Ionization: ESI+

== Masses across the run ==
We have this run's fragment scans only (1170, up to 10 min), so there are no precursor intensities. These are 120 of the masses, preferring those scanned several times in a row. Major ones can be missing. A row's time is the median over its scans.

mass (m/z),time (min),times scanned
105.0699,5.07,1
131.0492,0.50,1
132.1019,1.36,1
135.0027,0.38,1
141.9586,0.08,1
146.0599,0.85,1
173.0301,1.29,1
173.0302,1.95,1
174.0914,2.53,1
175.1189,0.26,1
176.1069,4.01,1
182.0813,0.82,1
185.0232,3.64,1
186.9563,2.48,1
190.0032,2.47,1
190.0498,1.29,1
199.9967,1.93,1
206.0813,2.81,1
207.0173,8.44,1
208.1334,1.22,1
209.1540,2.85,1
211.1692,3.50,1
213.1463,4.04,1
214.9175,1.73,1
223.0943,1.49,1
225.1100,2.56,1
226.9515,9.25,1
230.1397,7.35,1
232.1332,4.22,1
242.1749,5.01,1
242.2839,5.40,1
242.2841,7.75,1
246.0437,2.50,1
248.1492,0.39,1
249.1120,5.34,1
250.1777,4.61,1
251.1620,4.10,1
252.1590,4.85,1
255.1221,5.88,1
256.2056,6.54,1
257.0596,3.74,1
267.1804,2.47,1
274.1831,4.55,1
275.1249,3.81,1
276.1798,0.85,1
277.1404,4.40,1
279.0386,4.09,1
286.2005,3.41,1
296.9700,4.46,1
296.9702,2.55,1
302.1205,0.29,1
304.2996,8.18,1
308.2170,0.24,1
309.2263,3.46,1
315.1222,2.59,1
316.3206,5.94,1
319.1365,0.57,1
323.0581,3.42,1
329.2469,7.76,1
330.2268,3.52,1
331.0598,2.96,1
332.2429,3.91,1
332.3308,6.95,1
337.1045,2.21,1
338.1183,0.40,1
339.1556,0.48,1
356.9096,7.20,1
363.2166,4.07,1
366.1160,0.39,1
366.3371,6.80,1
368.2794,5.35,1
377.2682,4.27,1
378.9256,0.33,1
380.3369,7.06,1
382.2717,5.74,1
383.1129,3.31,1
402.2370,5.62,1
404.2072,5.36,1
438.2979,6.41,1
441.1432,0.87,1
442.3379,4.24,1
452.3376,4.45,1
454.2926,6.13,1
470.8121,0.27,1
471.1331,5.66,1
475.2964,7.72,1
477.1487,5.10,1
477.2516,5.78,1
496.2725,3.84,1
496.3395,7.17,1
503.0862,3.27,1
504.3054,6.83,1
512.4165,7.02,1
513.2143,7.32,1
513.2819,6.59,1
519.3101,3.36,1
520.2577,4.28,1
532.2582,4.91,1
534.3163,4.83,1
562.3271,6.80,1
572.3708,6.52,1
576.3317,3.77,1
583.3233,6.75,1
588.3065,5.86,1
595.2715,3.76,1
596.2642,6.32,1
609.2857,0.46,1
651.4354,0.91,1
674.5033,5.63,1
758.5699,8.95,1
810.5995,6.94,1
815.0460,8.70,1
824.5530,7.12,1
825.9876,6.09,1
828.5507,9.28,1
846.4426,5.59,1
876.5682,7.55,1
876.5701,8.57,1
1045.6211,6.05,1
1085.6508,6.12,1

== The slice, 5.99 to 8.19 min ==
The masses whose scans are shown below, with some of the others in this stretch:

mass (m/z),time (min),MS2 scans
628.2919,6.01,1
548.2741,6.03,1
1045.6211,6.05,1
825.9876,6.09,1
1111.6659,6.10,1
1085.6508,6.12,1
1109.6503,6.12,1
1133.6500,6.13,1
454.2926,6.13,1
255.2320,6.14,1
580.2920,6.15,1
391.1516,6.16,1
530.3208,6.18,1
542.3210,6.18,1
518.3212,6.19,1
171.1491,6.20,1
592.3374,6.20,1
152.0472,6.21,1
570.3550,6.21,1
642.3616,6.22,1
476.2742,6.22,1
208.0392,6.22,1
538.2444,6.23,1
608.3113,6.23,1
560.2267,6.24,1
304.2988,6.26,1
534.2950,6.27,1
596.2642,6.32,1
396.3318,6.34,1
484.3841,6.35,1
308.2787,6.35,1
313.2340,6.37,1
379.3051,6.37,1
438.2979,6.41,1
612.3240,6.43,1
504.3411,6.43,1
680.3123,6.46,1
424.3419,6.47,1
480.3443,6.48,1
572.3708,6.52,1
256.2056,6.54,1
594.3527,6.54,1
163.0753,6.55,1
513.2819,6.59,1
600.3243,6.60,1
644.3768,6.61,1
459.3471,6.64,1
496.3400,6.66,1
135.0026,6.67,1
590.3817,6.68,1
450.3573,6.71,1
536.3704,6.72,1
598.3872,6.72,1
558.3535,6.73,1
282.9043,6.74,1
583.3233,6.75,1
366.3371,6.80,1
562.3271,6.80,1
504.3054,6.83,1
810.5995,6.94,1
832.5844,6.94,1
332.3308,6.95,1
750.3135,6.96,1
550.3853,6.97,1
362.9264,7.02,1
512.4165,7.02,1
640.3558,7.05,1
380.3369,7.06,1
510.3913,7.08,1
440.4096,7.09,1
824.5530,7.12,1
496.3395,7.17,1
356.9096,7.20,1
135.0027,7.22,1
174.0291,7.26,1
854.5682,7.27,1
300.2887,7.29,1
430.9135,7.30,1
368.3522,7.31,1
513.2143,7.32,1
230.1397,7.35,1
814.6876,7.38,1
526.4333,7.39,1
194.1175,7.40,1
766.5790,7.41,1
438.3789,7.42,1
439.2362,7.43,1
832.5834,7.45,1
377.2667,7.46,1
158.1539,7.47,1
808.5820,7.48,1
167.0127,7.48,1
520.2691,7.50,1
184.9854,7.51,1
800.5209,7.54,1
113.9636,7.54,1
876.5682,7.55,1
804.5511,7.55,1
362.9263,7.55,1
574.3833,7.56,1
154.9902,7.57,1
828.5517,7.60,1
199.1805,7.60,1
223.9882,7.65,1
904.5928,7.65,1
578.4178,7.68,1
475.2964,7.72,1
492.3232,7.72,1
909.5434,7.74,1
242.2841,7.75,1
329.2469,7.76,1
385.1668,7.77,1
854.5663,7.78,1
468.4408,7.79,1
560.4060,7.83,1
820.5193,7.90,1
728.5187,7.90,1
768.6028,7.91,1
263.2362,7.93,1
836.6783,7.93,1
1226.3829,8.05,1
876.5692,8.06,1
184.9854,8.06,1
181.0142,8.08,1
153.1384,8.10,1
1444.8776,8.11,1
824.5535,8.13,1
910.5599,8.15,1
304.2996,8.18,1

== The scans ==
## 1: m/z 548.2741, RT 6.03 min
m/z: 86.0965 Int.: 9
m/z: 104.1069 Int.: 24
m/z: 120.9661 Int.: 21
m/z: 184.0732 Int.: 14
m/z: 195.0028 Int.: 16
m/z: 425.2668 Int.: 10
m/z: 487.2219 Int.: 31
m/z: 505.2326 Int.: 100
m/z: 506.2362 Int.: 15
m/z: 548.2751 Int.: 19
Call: The ion is C27H44NNaO7P+. Estimated probability 0.96.
Fragment ions:
  548.2751 C27H44NNaO7P+ precursor
  505.2326 C25H39NaO7P+
  487.2219 C25H37NaO6P+
  195.0028 C3H9NaO6P+
  104.1069 C5H14NO+
  86.0965 C5H12N+

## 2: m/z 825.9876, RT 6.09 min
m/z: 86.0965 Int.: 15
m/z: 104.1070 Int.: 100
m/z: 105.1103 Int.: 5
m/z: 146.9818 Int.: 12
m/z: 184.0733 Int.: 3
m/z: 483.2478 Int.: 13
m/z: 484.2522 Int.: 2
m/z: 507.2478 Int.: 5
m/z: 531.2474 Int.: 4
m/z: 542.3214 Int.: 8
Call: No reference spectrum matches. No confident formula. By mass alone: 104.1070 C5H14NO+, 86.0965 C5H12N+. Possible markers: 104.1070 (choline).

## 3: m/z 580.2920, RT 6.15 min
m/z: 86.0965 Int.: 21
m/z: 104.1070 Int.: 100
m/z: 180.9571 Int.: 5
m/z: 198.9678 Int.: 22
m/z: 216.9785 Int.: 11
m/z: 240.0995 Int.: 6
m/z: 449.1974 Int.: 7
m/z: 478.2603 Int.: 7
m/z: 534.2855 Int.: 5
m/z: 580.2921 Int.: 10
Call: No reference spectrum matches. No confident formula. By mass alone: 104.1070 C5H14NO+, 86.0965 C5H12N+. Possible markers: 104.1070 (choline), 86.0965 (leucine or isoleucine immonium).

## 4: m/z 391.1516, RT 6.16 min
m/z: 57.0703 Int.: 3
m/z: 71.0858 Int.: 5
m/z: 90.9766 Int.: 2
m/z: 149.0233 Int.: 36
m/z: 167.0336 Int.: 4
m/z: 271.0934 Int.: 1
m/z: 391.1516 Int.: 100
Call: Tentative composition C22H24NaO5+. Another ion of the same compound would help confirm this. Estimated probability 0.73.
Fragment ions:
  391.1516 C22H24NaO5+ precursor
  167.0336 C8H7O4+
  149.0233 C8H5O3+
  71.0858 C5H11+
  57.0703 C4H9+

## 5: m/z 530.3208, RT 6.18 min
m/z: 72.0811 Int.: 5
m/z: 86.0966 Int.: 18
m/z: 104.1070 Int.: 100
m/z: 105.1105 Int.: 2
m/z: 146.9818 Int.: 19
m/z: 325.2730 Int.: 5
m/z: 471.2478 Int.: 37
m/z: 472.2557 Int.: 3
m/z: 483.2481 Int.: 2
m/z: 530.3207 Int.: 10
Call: A weak lead: LPC 17:1, C25H50NO7P, [M+Na]+. Estimated probability 0.65.
Fragment ions:
  530.3207 C25H50NNaO7P+ precursor
  471.2478 C22H41NaO7P+
  325.2730 C20H37O3+
  146.9818 C2H5NaO4P+
  104.1070 C5H14NO+
  86.0966 C5H12N+
  72.0811 C4H10N+

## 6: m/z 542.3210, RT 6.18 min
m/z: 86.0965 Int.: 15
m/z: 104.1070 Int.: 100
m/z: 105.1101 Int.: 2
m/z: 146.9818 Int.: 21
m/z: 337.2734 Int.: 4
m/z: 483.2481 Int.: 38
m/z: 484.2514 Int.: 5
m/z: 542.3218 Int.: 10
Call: Likely formula C26H50NO7P ([M+Na]+, ion C26H50NNaO7P+). Estimated probability 0.95. Likely class: Glycerophospholipids.
Fragment ions:
  542.3218 C26H50NNaO7P+ precursor
  483.2481 C23H41NaO7P+
  337.2734 C21H37O3+
  146.9818 C2H5NaO4P+
  104.1070 C5H14NO+
  86.0965 C5H12N+

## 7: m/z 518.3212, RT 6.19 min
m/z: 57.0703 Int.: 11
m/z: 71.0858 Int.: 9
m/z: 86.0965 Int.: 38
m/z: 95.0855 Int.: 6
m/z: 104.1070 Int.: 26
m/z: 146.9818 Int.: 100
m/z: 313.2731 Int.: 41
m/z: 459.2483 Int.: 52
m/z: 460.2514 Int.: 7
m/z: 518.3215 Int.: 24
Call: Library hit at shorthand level: LPC 16:0 | C24H50NO7P | [M+Na]+.
Fragment ions:
  518.3215 C24H50NNaO7P+ precursor
  459.2483 C21H41NaO7P+
  313.2731 C19H37O3+
  146.9818 C2H5NaO4P+
  104.1070 C5H14NO+
  95.0855 C7H11+
  86.0965 C5H12N+
  71.0858 C5H11+
  57.0703 C4H9+

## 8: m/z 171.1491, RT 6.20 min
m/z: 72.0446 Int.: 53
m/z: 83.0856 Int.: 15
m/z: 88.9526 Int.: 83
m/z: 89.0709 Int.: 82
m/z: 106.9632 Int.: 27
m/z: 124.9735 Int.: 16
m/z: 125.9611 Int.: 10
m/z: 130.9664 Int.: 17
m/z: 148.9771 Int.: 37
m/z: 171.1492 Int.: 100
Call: Likely formula C9H18N2O ([M+H]+, ion C9H19N2O+).

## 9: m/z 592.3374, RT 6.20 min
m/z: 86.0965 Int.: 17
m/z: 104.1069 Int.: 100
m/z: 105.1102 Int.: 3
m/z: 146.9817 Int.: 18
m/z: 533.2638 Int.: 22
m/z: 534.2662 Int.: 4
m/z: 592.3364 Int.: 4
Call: A weak lead: LPC 22:5, C30H52NO7P, [M+Na]+. Estimated probability 0.57.
Fragment ions:
  592.3364 C30H52NNaO7P+ precursor
  533.2638 C27H43NaO7P+
  146.9817 C2H5NaO4P+
  104.1069 C5H14NO+
  86.0965 C5H12N+

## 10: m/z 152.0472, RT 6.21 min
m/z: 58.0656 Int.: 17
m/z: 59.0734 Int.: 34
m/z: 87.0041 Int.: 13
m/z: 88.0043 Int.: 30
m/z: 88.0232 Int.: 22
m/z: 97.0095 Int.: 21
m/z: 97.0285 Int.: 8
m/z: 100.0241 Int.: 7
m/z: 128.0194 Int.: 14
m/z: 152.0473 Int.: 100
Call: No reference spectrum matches. No confident formula. By mass alone: 97.0285 C5H5O2+, 58.0656 C3H8N+.

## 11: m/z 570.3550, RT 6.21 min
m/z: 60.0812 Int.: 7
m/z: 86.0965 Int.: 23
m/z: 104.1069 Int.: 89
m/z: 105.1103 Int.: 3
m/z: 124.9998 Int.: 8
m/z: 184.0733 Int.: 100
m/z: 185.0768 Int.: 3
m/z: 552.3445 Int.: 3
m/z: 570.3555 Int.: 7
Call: Comes out with scan 9, and together they fit one molecule, C30H52NO7P, as [M+Na]+ there and [M+H]+ here. Fragments are those of a lysophosphatidylcholine. Mass fits LPC 22:5, C30H52NO7P, as [M+H]+.
Fragment ions:
  570.3555 C30H53NO7P+ precursor
  184.0733 C5H15NO4P+
  124.9998 C2H6O4P+
  104.1069 C5H14NO+
  86.0965 C5H12N+
  60.0812 C3H10N+

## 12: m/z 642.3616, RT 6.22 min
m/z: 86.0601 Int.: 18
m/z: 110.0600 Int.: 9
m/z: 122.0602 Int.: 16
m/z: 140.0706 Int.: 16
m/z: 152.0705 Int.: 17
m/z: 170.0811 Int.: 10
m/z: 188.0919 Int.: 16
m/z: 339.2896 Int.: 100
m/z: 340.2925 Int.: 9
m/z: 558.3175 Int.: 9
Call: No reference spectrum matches. No confident formula. By mass alone: 170.0811 C8H12NO3+, 152.0705 C8H10NO2+, 140.0706 C7H10NO2+, 122.0602 C7H8NO+, 110.0600 C6H8NO+, 86.0601 C4H8NO+.

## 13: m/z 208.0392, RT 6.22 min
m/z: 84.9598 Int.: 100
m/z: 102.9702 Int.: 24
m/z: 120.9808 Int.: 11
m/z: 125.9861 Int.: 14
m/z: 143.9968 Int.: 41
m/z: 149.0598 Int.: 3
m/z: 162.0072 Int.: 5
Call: Reads as calcium adduct ion (CaC7H10N3O2+). Estimated probability 0.80.

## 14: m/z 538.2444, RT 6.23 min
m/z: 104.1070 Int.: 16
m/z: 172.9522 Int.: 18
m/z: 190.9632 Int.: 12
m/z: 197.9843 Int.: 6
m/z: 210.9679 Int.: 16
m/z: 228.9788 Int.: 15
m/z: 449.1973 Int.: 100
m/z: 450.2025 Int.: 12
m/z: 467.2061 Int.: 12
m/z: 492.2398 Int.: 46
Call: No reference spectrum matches. No confident formula. Precursor loses CH2O2 to 492.2398. By mass alone: 104.1070 C5H14NO+. Possible markers: 104.1070 (choline).

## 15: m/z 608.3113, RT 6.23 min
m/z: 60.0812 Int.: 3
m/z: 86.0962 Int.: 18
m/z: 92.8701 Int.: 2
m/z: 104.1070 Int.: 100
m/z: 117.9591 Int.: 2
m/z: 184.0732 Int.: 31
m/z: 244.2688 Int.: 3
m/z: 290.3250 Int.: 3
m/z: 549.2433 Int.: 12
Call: Appears at about the same time as scan 11, and the two masses fit one molecule, C30H52NO7P, as [M+H]+ there and [M+K]+ here. Probably LPC 22:5, C30H52NO7P, as [M+K]+. Another ion of the same compound would help confirm this. Estimated probability 0.89.
Fragment ions:
  104.1070 C5H14NO+
  86.0962 C5H12N+

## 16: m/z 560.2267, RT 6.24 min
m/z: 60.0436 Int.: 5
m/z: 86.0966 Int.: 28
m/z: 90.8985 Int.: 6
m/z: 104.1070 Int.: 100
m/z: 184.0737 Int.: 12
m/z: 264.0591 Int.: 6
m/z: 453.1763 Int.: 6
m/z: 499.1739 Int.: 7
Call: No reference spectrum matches. No confident formula. By mass alone: 104.1070 C5H14NO+, 86.0966 C5H12N+. Possible markers: 104.1070 (choline).

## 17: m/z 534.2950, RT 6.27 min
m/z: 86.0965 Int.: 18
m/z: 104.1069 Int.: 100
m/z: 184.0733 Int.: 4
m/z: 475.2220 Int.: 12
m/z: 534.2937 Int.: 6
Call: Comes out with scan 7, and the two masses fit one molecule, C24H50NO7P, as [M+Na]+ there and [M+K]+ here. Probably LPC 16:0, C24H50NO7P, as [M+K]+. Estimated probability 0.82.
Fragment ions:
  534.2937 C24H50KNO7P+ precursor
  475.2220 C21H41KO7P+
  104.1069 C5H14NO+
  86.0965 C5H12N+

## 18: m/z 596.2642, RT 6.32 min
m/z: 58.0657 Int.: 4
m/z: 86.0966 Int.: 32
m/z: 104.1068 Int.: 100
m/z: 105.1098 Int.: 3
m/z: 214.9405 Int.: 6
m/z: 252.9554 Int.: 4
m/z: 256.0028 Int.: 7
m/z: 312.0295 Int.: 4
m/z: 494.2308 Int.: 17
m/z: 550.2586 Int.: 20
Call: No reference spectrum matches. No confident formula. Precursor loses CH2O2 to 550.2586. By mass alone: 104.1068 C5H14NO+, 86.0966 C5H12N+. Possible markers: 104.1068 (choline), 86.0966 (leucine or isoleucine immonium).

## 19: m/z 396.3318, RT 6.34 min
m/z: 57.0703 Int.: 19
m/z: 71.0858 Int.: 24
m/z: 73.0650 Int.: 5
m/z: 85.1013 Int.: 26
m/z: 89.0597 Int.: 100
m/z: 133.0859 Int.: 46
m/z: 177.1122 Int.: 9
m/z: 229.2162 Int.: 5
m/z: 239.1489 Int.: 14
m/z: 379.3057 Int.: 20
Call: Tentatively 2-[2-[2-[2-(2-decoxyethoxy)ethoxy]ethoxy]ethoxy]ethanol, CCCCCCCCCCOCCOCCOCCOCCOCCO or a related isomer (C20H42O6, [M+NH4]+). Estimated probability 0.53.
Fragment ions:
  379.3057 C20H43O6+
  239.1489 C10H23O6+
  177.1122 C8H17O4+
  133.0859 C6H13O3+
  89.0597 C4H9O2+
  85.1013 C6H13+
  73.0650 C4H9O+
  71.0858 C5H11+
  57.0703 C4H9+

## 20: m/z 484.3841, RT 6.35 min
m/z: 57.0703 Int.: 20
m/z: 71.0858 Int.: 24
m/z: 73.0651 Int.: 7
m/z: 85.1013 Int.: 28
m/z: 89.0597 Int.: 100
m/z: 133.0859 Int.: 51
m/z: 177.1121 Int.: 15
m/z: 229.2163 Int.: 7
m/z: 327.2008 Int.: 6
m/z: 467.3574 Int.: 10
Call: Tentatively CCCCCCCCCCOCCOCCOCCOCCOCCOCCOCCO or a related isomer (C24H50O8, [M+NH4]+). Estimated probability 0.68. Likely class: Organooxygen compounds.
Fragment ions:
  467.3574 C24H51O8+
  327.2008 C14H31O8+
  229.2163 C14H29O2+
  177.1121 C8H17O4+
  133.0859 C6H13O3+
  89.0597 C4H9O2+
  85.1013 C6H13+
  73.0651 C4H9O+
  71.0858 C5H11+
  57.0703 C4H9+

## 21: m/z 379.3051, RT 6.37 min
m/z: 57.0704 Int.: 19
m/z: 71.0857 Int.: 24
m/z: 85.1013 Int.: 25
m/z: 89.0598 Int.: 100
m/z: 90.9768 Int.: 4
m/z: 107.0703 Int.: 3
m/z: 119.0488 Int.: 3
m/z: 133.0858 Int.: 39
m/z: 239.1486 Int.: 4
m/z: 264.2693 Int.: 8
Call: Comes out with scan 19, and together they fit one molecule, C20H42O6, as [M+NH4]+ there and [M+H]+ here. That would make the ion C20H43O6+.
Fragment ions:
  239.1486 C10H23O6+
  133.0858 C6H13O3+
  89.0598 C4H9O2+
  85.1013 C6H13+
  71.0857 C5H11+
  57.0704 C4H9+

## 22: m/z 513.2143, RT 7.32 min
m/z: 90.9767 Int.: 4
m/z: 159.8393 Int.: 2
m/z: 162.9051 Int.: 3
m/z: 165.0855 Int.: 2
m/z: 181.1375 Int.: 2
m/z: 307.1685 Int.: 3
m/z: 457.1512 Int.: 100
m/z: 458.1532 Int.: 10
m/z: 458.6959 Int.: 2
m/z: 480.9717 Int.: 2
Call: Likely formula C23H40O7P2 ([M+Na]+, ion C23H40NaO7P2+). Another ion of the same compound would help confirm this. Estimated probability 0.72.
Fragment ions:
  457.1512 C19H32NaO7P2+

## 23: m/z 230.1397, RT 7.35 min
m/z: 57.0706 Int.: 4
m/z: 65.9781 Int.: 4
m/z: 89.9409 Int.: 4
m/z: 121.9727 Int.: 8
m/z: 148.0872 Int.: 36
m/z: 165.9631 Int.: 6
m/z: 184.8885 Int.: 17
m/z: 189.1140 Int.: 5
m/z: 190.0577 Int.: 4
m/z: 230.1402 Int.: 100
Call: Tentative composition C12H16N5+. A better scan would help confirm this. Estimated probability 0.70.
Fragment ions:
  230.1402 C12H16N5+ precursor
  189.1140 C10H13N4+
  148.0872 C8H10N3+
  57.0706 C4H9+

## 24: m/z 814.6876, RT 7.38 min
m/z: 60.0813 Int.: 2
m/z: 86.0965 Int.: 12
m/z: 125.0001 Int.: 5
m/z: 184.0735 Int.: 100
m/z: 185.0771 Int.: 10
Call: [M+H]+ of SM 42:2;O2, C47H93N2O6P. The selected precursor is its M+1 isotope peak. Estimated probability 0.93.

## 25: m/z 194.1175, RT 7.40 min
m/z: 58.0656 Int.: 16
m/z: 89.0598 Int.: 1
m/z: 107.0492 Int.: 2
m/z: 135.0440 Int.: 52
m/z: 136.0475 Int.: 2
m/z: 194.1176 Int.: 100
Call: [M]+ of C11H16NO2; best candidate, uncertain: (4-carboxyphenyl)methyl-trimethylazanium, C[N+](C)(C)Cc1ccc(C(=O)O)cc1. Estimated probability 0.58.
Candidates for C11H16NO2 [M]+, with the chance of each:
  (4-carboxyphenyl)methyl-trimethylazanium, C[N+](C)(C)Cc1ccc(C(=O)O)cc1 58%
  (3-carboxyphenyl)methyl-trimethylazanium, C[N+](C)(C)Cc1cccc(C(=O)O)c1 6%
  something else 36%
Fragment ions:
  194.1176 C11H16NO2+ precursor
  135.0440 C8H7O2+
  58.0656 C3H8N+

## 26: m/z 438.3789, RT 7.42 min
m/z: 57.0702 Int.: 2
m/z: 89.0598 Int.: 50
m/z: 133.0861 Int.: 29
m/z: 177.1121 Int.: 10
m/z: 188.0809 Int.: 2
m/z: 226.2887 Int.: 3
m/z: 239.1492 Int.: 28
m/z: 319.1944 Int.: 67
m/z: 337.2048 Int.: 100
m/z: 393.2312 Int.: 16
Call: The ion is C23H52NO6+. A better scan would help confirm this. Much of the strong signal is not assigned to this ion.

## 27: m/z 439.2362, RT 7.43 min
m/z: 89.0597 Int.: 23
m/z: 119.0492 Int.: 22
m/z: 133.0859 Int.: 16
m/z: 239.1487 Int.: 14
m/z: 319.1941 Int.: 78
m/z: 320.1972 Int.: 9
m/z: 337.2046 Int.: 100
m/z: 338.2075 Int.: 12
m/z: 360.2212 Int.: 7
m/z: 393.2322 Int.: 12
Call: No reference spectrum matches. No confident formula. Precursor loses CH2O2 to 393.2322. By mass alone: 133.0859 C6H13O3+, 89.0597 C4H9O2+. Possible markers: 133.0859 (polyethylene glycol unit), 89.0597 (polyethylene glycol unit).

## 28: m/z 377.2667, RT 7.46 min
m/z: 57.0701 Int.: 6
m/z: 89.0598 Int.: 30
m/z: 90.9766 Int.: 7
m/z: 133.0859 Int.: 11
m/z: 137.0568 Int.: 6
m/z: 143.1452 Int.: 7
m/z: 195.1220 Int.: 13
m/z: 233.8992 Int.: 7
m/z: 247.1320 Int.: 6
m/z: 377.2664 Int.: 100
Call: Tentative composition C21H38NaO4+. Another ion of the same compound would help confirm this. Estimated probability 0.88.
Fragment ions:
  377.2664 C21H38NaO4+ precursor
  137.0568 C6H10NaO2+
  57.0701 C4H9+

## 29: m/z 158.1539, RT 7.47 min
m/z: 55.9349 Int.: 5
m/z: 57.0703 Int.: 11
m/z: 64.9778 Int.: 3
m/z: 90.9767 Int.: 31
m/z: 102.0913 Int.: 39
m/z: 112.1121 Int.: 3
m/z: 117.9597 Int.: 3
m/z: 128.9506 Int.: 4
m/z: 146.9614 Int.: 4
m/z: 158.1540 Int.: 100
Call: Likely formula C9H19NO ([M+H]+, ion C9H20NO+). Estimated probability 0.88.
Fragment ions:
  158.1540 C9H20NO+ precursor
  112.1121 C7H14N+
  102.0913 C5H12NO+
  57.0703 C4H9+

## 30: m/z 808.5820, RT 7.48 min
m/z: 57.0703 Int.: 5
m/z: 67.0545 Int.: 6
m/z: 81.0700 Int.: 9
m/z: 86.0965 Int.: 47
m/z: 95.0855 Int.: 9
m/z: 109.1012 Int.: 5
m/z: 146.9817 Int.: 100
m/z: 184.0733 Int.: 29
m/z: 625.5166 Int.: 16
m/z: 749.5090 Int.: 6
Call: Tentative composition C44H84NNaO8P+. Estimated probability 0.77.
Fragment ions:
  749.5090 C41H75NaO8P+
  146.9817 C2H5NaO4P+
  109.1012 C8H13+
  95.0855 C7H11+
  86.0965 C5H12N+
  81.0700 C6H9+
  67.0545 C5H7+
  57.0703 C4H9+

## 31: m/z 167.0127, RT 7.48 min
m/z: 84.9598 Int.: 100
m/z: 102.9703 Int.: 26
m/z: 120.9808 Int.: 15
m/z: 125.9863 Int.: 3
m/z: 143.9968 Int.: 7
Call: Likely inorganic or metal-containing ion. Estimated probability 0.80.

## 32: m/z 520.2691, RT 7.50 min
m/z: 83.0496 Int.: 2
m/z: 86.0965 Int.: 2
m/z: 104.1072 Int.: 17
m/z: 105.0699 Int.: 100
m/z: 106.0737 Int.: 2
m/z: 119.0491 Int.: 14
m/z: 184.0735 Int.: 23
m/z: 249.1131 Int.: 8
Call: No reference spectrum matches. Ranked ion formulas (unconfirmed): C31H38NO6+ 0.84. Under C31H38NO6+: peaks explained: 249.1131 C14H17O4+, 119.0491 C8H7O+, 105.0699 C8H9+, 104.1072 C5H14NO+.

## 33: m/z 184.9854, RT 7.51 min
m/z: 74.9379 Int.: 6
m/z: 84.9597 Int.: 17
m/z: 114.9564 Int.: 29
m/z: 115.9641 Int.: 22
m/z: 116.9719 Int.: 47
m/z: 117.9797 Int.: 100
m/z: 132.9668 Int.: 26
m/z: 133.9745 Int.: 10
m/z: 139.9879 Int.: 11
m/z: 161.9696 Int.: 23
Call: Likely inorganic or metal-containing ion. Estimated probability 0.80.

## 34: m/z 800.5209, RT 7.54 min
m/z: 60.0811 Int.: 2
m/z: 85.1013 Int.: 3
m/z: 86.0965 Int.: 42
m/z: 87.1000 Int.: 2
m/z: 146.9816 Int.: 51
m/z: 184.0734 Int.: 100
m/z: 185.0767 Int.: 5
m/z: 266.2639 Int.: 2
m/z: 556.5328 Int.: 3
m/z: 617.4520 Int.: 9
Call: Tentative composition C44H76NNaO8P+. Estimated probability 0.81.
Fragment ions:
  146.9816 C2H5NaO4P+
  86.0965 C5H12N+

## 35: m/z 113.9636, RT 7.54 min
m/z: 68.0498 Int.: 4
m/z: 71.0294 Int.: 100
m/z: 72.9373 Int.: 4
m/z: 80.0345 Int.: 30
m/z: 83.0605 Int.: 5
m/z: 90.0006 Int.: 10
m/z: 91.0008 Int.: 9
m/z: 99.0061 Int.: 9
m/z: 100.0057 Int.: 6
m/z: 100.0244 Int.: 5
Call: Reads as iron adduct ion (FeC2H4NO+). A better scan would help confirm this. Estimated probability 0.95.

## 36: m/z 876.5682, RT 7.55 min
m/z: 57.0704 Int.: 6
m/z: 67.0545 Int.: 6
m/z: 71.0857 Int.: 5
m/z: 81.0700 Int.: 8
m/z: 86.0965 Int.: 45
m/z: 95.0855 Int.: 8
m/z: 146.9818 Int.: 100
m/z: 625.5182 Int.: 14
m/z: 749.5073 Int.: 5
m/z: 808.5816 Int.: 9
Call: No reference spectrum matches. No confident formula. By mass alone: 95.0855 C7H11+, 86.0965 C5H12N+, 81.0700 C6H9+, 71.0857 C5H11+, 67.0545 C5H7+, 57.0704 C4H9+.

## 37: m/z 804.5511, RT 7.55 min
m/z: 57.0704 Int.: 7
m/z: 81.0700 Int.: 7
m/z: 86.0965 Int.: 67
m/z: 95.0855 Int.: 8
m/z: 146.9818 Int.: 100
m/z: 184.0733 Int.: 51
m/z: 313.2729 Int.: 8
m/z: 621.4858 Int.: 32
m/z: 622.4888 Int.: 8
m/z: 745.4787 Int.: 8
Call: Likely formula C44H80NO8P ([M+Na]+, ion C44H80NNaO8P+). Estimated probability 0.75. Likely class: Glycerophospholipids.
Fragment ions:
  745.4787 C41H71NaO8P+
  313.2729 C19H37O3+
  146.9818 C2H5NaO4P+
  95.0855 C7H11+
  86.0965 C5H12N+
  81.0700 C6H9+
  57.0704 C4H9+

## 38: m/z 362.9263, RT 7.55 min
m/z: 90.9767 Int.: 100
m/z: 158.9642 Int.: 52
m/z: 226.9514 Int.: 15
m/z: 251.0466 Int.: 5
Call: Likely salt cluster ion. Estimated probability 0.94.

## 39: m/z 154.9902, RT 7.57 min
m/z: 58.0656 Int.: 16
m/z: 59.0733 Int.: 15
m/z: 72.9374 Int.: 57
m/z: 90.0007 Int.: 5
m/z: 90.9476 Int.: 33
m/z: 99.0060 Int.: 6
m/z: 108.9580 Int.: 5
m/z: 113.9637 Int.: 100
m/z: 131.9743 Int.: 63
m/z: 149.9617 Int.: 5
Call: Likely inorganic or metal-containing ion. Estimated probability 0.80.

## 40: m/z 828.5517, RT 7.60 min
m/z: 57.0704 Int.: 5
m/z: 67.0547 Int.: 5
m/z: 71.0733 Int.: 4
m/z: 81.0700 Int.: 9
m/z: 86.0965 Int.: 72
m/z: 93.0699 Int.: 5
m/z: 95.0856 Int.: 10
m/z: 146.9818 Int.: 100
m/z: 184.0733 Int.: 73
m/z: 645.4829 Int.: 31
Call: Likely formula C46H80NO8P ([M+Na]+, ion C46H80NNaO8P+). Estimated probability 0.84.
Fragment ions:
  645.4829 C34H71NaO7P+
  146.9818 C2H5NaO4P+
  95.0856 C7H11+
  93.0699 C7H9+
  86.0965 C5H12N+
  81.0700 C6H9+
  67.0547 C5H7+
  57.0704 C4H9+

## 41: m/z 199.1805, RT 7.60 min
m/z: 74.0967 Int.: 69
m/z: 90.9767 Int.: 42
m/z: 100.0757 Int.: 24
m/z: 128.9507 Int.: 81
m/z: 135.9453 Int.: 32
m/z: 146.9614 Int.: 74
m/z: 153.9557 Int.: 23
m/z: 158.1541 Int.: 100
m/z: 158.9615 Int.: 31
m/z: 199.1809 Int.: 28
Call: Tentative composition C11H23N2O+. Much of the strong signal is not assigned to this ion.

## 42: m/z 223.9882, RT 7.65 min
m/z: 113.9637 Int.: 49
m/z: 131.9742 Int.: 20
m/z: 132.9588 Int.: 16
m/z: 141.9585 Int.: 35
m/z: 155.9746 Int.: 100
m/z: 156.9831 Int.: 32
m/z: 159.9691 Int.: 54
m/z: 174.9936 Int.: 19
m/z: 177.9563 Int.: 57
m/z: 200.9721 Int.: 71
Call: Likely inorganic or metal-containing ion. Estimated probability 0.80.

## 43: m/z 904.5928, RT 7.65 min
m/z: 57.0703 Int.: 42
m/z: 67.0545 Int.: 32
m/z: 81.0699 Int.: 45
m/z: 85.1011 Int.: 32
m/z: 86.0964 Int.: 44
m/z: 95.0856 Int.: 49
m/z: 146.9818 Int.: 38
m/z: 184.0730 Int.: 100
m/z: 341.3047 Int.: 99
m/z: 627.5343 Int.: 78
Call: Tentative composition C47H87NO13P+. Another ion of the same compound would help confirm this. Estimated probability 0.73.
Fragment ions:
  627.5343 C41H71O4+
  341.3047 C21H41O3+
  184.0730 C5H15NO4P+
  95.0856 C7H11+
  85.1011 C6H13+
  81.0699 C6H9+
  67.0545 C5H7+
  57.0703 C4H9+

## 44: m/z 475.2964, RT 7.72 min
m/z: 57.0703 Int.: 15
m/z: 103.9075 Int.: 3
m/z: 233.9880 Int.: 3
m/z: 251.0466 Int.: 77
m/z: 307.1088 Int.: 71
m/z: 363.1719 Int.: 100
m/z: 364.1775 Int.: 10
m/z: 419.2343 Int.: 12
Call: [M+H]+ of C28H43O4P; best candidate, uncertain: bis(2,4-ditert-butylphenyl) hydrogen phosphate, CC(C)(C)c1ccc(OP(=O)(O)Oc2ccc(C(C)(C)C)cc2C(C)(C)C)c(C(C)(C)C)c1. Estimated probability 0.59.
Candidates for C28H43O4P [M+H]+, with the chance of each:
  bis(2,4-ditert-butylphenyl) hydrogen phosphate, CC(C)(C)c1ccc(OP(=O)(O)Oc2ccc(C(C)(C)C)cc2C(C)(C)C)c(C(C)(C)C)c1 59%
  something else 41%
Fragment ions:
  419.2343 C24H36O4P+
  363.1719 C20H28O4P+
  307.1088 C16H20O4P+
  251.0466 C12H12O4P+
  57.0703 C4H9+

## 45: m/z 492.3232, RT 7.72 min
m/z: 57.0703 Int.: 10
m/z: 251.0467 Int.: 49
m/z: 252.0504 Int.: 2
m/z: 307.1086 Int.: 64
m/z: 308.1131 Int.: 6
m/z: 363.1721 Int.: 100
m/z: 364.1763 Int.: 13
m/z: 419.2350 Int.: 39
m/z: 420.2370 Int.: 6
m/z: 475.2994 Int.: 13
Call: Elutes with scan 44, and the two masses fit one molecule, C28H43O4P, as [M+H]+ there and [M+NH4]+ here. [M+NH4]+ of C28H43O4P; best candidate, uncertain: bis(2,4-ditert-butylphenyl) hydrogen phosphate, CC(C)(C)c1ccc(OP(=O)(O)Oc2ccc(C(C)(C)C)cc2C(C)(C)C)c(C(C)(C)C)c1. Estimated probability 0.64.
Candidates for C28H43O4P [M+NH4]+, with the chance of each:
  bis(2,4-ditert-butylphenyl) hydrogen phosphate, CC(C)(C)c1ccc(OP(=O)(O)Oc2ccc(C(C)(C)C)cc2C(C)(C)C)c(C(C)(C)C)c1 64%
  bis(2,6-ditert-butylphenyl) hydrogen phosphate, CC(C)(C)c1cccc(C(C)(C)C)c1OP(=O)(O)Oc1c(C(C)(C)C)cccc1C(C)(C)C 4%
  bis(3,5-ditert-butylphenyl) hydrogen phosphate, CC(C)(C)c1cc(OP(=O)(O)Oc2cc(C(C)(C)C)cc(C(C)(C)C)c2)cc(C(C)(C)C)c1 3%
  something else 29%
Fragment ions:
  419.2350 C24H36O4P+
  363.1721 C20H28O4P+
  307.1086 C16H20O4P+
  251.0467 C12H12O4P+
  57.0703 C4H9+

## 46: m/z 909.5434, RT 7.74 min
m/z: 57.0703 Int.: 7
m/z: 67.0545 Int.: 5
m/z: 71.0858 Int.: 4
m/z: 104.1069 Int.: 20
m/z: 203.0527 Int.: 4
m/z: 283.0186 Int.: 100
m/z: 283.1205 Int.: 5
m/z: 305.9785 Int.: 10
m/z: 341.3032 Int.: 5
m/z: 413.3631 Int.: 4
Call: Tentative composition C47H83NaO13P+. A better scan would help confirm this. Estimated probability 0.69.
Fragment ions:
  413.3631 C25H49O4+
  283.0186 C6H13NaO9P+
  203.0527 C6H12NaO6+
  71.0858 C5H11+
  67.0545 C5H7+
  57.0703 C4H9+

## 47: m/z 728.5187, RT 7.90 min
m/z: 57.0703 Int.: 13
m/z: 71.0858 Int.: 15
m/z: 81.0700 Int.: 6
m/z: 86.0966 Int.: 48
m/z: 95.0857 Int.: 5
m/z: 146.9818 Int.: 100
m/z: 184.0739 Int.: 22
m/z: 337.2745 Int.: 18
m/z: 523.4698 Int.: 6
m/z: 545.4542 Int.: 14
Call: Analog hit: PC 34:1 | [M+Na]+ | delta -54.0470 | -C4H6. Ion C38H76NNaO8P+, neutral C38H76NO8P. The link is tentative.
Fragment ions:
  545.4542 C33H62NaO4+
  523.4698 C31H64NaO4+
  146.9818 C2H5NaO4P+
  95.0857 C7H11+
  86.0966 C5H12N+
  81.0700 C6H9+
  71.0858 C5H11+
  57.0703 C4H9+

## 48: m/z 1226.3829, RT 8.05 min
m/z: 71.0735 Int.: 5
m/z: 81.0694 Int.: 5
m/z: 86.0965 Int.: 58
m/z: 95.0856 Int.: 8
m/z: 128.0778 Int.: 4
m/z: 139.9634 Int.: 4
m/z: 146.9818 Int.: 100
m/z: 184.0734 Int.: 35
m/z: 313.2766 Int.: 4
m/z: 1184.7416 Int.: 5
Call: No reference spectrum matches. No confident formula. By mass alone: 95.0856 C7H11+, 86.0965 C5H12N+.

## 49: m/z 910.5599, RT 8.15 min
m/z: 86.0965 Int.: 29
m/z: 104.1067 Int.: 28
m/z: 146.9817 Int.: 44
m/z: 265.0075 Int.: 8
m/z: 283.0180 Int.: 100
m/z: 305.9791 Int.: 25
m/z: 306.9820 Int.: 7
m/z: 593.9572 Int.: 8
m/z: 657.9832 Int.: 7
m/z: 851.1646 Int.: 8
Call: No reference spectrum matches. No confident formula. By mass alone: 104.1067 C5H14NO+, 86.0965 C5H12N+. Possible markers: 104.1067 (choline), 86.0965 (leucine or isoleucine immonium).

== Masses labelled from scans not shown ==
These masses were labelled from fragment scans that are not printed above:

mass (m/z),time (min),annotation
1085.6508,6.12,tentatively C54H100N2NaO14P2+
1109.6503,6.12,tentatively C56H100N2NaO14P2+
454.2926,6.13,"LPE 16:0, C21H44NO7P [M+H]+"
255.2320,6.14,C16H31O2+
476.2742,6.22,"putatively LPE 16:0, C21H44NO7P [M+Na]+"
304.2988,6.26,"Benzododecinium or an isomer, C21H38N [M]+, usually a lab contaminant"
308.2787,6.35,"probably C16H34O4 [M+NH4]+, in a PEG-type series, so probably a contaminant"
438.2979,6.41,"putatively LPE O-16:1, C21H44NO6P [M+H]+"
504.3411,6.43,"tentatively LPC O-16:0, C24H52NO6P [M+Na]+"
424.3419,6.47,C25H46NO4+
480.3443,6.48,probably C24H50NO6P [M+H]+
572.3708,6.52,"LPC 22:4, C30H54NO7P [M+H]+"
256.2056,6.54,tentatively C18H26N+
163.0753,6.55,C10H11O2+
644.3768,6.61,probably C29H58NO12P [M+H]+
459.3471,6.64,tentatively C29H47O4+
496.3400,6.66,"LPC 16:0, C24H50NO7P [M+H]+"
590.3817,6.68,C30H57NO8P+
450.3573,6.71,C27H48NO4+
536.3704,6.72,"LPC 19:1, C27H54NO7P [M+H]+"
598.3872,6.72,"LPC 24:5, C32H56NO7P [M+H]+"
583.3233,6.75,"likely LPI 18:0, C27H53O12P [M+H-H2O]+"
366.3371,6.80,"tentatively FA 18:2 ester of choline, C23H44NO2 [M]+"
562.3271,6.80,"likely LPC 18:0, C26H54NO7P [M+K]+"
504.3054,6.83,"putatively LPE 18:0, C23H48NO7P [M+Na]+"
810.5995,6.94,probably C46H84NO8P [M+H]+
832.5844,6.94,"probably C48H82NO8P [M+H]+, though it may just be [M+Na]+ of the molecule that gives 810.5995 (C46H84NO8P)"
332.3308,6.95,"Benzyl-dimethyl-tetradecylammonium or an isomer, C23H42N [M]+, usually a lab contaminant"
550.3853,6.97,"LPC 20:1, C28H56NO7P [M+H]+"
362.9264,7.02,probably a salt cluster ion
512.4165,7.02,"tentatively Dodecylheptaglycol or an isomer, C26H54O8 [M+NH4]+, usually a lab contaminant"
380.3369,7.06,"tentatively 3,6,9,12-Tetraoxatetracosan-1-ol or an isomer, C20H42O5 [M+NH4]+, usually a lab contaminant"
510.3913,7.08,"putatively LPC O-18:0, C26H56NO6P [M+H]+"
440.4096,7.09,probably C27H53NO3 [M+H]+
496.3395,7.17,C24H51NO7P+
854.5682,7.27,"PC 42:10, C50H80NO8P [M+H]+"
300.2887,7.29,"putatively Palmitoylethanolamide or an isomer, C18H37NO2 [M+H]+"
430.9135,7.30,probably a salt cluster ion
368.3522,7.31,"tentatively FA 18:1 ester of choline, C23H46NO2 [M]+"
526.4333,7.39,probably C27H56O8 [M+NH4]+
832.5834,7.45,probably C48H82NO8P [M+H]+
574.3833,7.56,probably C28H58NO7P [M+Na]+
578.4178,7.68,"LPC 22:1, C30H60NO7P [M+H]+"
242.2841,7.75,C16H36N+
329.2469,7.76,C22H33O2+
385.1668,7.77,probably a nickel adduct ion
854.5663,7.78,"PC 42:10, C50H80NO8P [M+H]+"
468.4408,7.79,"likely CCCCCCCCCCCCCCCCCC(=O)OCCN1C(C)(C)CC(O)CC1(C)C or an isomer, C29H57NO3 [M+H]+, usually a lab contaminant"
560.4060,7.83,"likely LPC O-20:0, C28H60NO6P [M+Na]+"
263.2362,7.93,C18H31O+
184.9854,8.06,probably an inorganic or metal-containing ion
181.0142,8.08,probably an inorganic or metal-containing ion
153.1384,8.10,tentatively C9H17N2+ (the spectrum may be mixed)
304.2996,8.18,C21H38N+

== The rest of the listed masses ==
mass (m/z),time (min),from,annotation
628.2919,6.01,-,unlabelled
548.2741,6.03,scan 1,C27H44NNaO7P+
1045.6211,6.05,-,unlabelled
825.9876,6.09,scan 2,unlabelled
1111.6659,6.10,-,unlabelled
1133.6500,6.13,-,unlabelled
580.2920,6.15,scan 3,unlabelled
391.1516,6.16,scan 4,tentatively C22H24NaO5+
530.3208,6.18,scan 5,"tentatively LPC 17:1, C25H50NO7P [M+Na]+, often an added standard"
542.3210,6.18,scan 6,probably C26H50NO7P [M+Na]+
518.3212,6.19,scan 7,"putatively LPC 16:0, C24H50NO7P [M+Na]+"
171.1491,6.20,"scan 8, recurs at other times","probably C9H18N2O [M+H]+ (perhaps background, or a peak's tail)"
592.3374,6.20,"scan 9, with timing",probably [M+Na]+ of the molecule that gives 570.3550 (LPC 22:5)
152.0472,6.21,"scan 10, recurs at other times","unlabelled (perhaps background, or a peak's tail)"
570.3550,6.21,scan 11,"LPC 22:5, C30H52NO7P [M+H]+"
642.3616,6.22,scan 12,unlabelled
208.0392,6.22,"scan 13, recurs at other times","probably a calcium adduct ion (perhaps background, or a peak's tail)"
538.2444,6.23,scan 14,unlabelled
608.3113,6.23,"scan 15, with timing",probably [M+K]+ of the molecule that gives 570.3550 (LPC 22:5)
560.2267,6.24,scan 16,unlabelled
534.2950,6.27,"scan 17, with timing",probably [M+K]+ of the molecule that gives 518.3212 (putatively LPC 16:0)
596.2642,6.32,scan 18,unlabelled
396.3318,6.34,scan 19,"tentatively 2-[2-[2-[2-(2-decoxyethoxy)ethoxy]ethoxy]ethoxy]ethanol or an isomer, C20H42O6 [M+NH4]+, usually a lab contaminant"
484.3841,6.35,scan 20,"tentatively CCCCCCCCCCOCCOCCOCCOCCOCCOCCOCCO or an isomer, C24H50O8 [M+NH4]+, usually a lab contaminant"
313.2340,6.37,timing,"probably [M+Na]+ of the molecule that gives 308.2787 (C16H34O4), in a PEG-type series, so probably a contaminant"
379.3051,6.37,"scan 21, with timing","probably [M+H]+ of the molecule that gives 396.3318 (C20H42O6), usually a lab contaminant"
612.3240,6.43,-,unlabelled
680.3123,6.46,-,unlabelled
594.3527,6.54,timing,probably [M+Na]+ of the molecule that gives 572.3708 (LPC 22:4)
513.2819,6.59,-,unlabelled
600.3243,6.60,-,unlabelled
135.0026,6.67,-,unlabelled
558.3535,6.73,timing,probably [M+Na]+ of the molecule that gives 536.3704 (LPC 19:1)
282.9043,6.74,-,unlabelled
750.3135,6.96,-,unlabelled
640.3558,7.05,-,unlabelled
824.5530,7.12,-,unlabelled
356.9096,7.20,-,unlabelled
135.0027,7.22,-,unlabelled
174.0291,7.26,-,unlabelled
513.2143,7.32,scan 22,probably C23H40O7P2 [M+Na]+
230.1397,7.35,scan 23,tentatively C12H16N5+
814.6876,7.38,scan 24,perhaps an isotope peak of C47H94N2O6P+
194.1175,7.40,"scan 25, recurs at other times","tentatively (4-carboxyphenyl)methyl-trimethylazanium, C11H16NO2 [M]+, usually a lab contaminant (perhaps background, or a peak's tail)"
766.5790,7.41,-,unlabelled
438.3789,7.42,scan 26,probably C23H52NO6+ (the spectrum may be mixed)
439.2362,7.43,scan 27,unlabelled
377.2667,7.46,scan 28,tentatively C21H38NaO4+
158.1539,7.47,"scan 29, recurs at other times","probably C9H19NO [M+H]+ (perhaps background, or a peak's tail)"
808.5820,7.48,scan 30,tentatively C44H84NNaO8P+
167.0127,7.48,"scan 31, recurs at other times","probably an inorganic or metal-containing ion (perhaps background, or a peak's tail)"
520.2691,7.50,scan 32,unlabelled
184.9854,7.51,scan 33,probably an inorganic or metal-containing ion
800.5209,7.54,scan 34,tentatively C44H76NNaO8P+
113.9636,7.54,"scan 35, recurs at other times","probably an iron adduct ion (perhaps background, or a peak's tail)"
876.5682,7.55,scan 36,unlabelled
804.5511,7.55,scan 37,probably C44H80NO8P [M+Na]+
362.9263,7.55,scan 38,probably a salt cluster ion
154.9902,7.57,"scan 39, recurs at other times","probably an inorganic or metal-containing ion (perhaps background, or a peak's tail)"
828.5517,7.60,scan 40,probably C46H80NO8P [M+Na]+
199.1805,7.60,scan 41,tentatively C11H23N2O+ (the spectrum may be mixed)
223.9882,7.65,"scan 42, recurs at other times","probably an inorganic or metal-containing ion (perhaps background, or a peak's tail)"
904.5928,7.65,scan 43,tentatively C47H87NO13P+
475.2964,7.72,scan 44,"tentatively bis(2,4-ditert-butylphenyl) hydrogen phosphate, C28H43O4P [M+H]+, usually a lab contaminant"
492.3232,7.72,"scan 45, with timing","probably [M+NH4]+ of the molecule that gives 475.2964 (C28H43O4P), usually a lab contaminant"
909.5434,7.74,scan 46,tentatively C47H83NaO13P+
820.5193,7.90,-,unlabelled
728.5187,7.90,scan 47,probably C38H76NO8P [M+Na]+
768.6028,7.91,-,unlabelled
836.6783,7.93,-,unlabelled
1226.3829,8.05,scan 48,unlabelled
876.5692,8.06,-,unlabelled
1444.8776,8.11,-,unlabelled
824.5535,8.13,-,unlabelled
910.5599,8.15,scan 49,unlabelled

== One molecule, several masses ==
- At 6.19 min, 2 masses probably come from one molecule, putatively LPC 16:0 (C24H50NO7P): 518.3212 [M+Na]+ and 534.2950 [M+K]+.
- At 6.21 min, 3 masses probably come from one molecule, LPC 22:5 (C30H52NO7P): 570.3550 [M+H]+, 592.3374 [M+Na]+ and 608.3113 [M+K]+.
- At 6.34 min, 2 masses probably come from one molecule, tentatively 2-[2-[2-[2-(2-decoxyethoxy)ethoxy]ethoxy]ethoxy]ethanol or an isomer (C20H42O6), usually a lab contaminant: 396.3318 [M+NH4]+ and 379.3051 [M+H]+.
- At 6.35 min, 2 masses probably come from one molecule, C16H34O4, in a PEG-type series, so probably a contaminant: 308.2787 [M+NH4]+ and 313.2340 [M+Na]+.
- At 6.52 min, 2 masses probably come from one molecule, LPC 22:4 (C30H54NO7P): 572.3708 [M+H]+ and 594.3527 [M+Na]+.
- At 6.72 min, 2 masses probably come from one molecule, LPC 19:1 (C27H54NO7P): 536.3704 [M+H]+ and 558.3535 [M+Na]+.
- At 7.72 min, 2 masses probably come from one molecule, tentatively bis(2,4-ditert-butylphenyl) hydrogen phosphate (C28H43O4P), usually a lab contaminant: 475.2964 [M+H]+ and 492.3232 [M+NH4]+.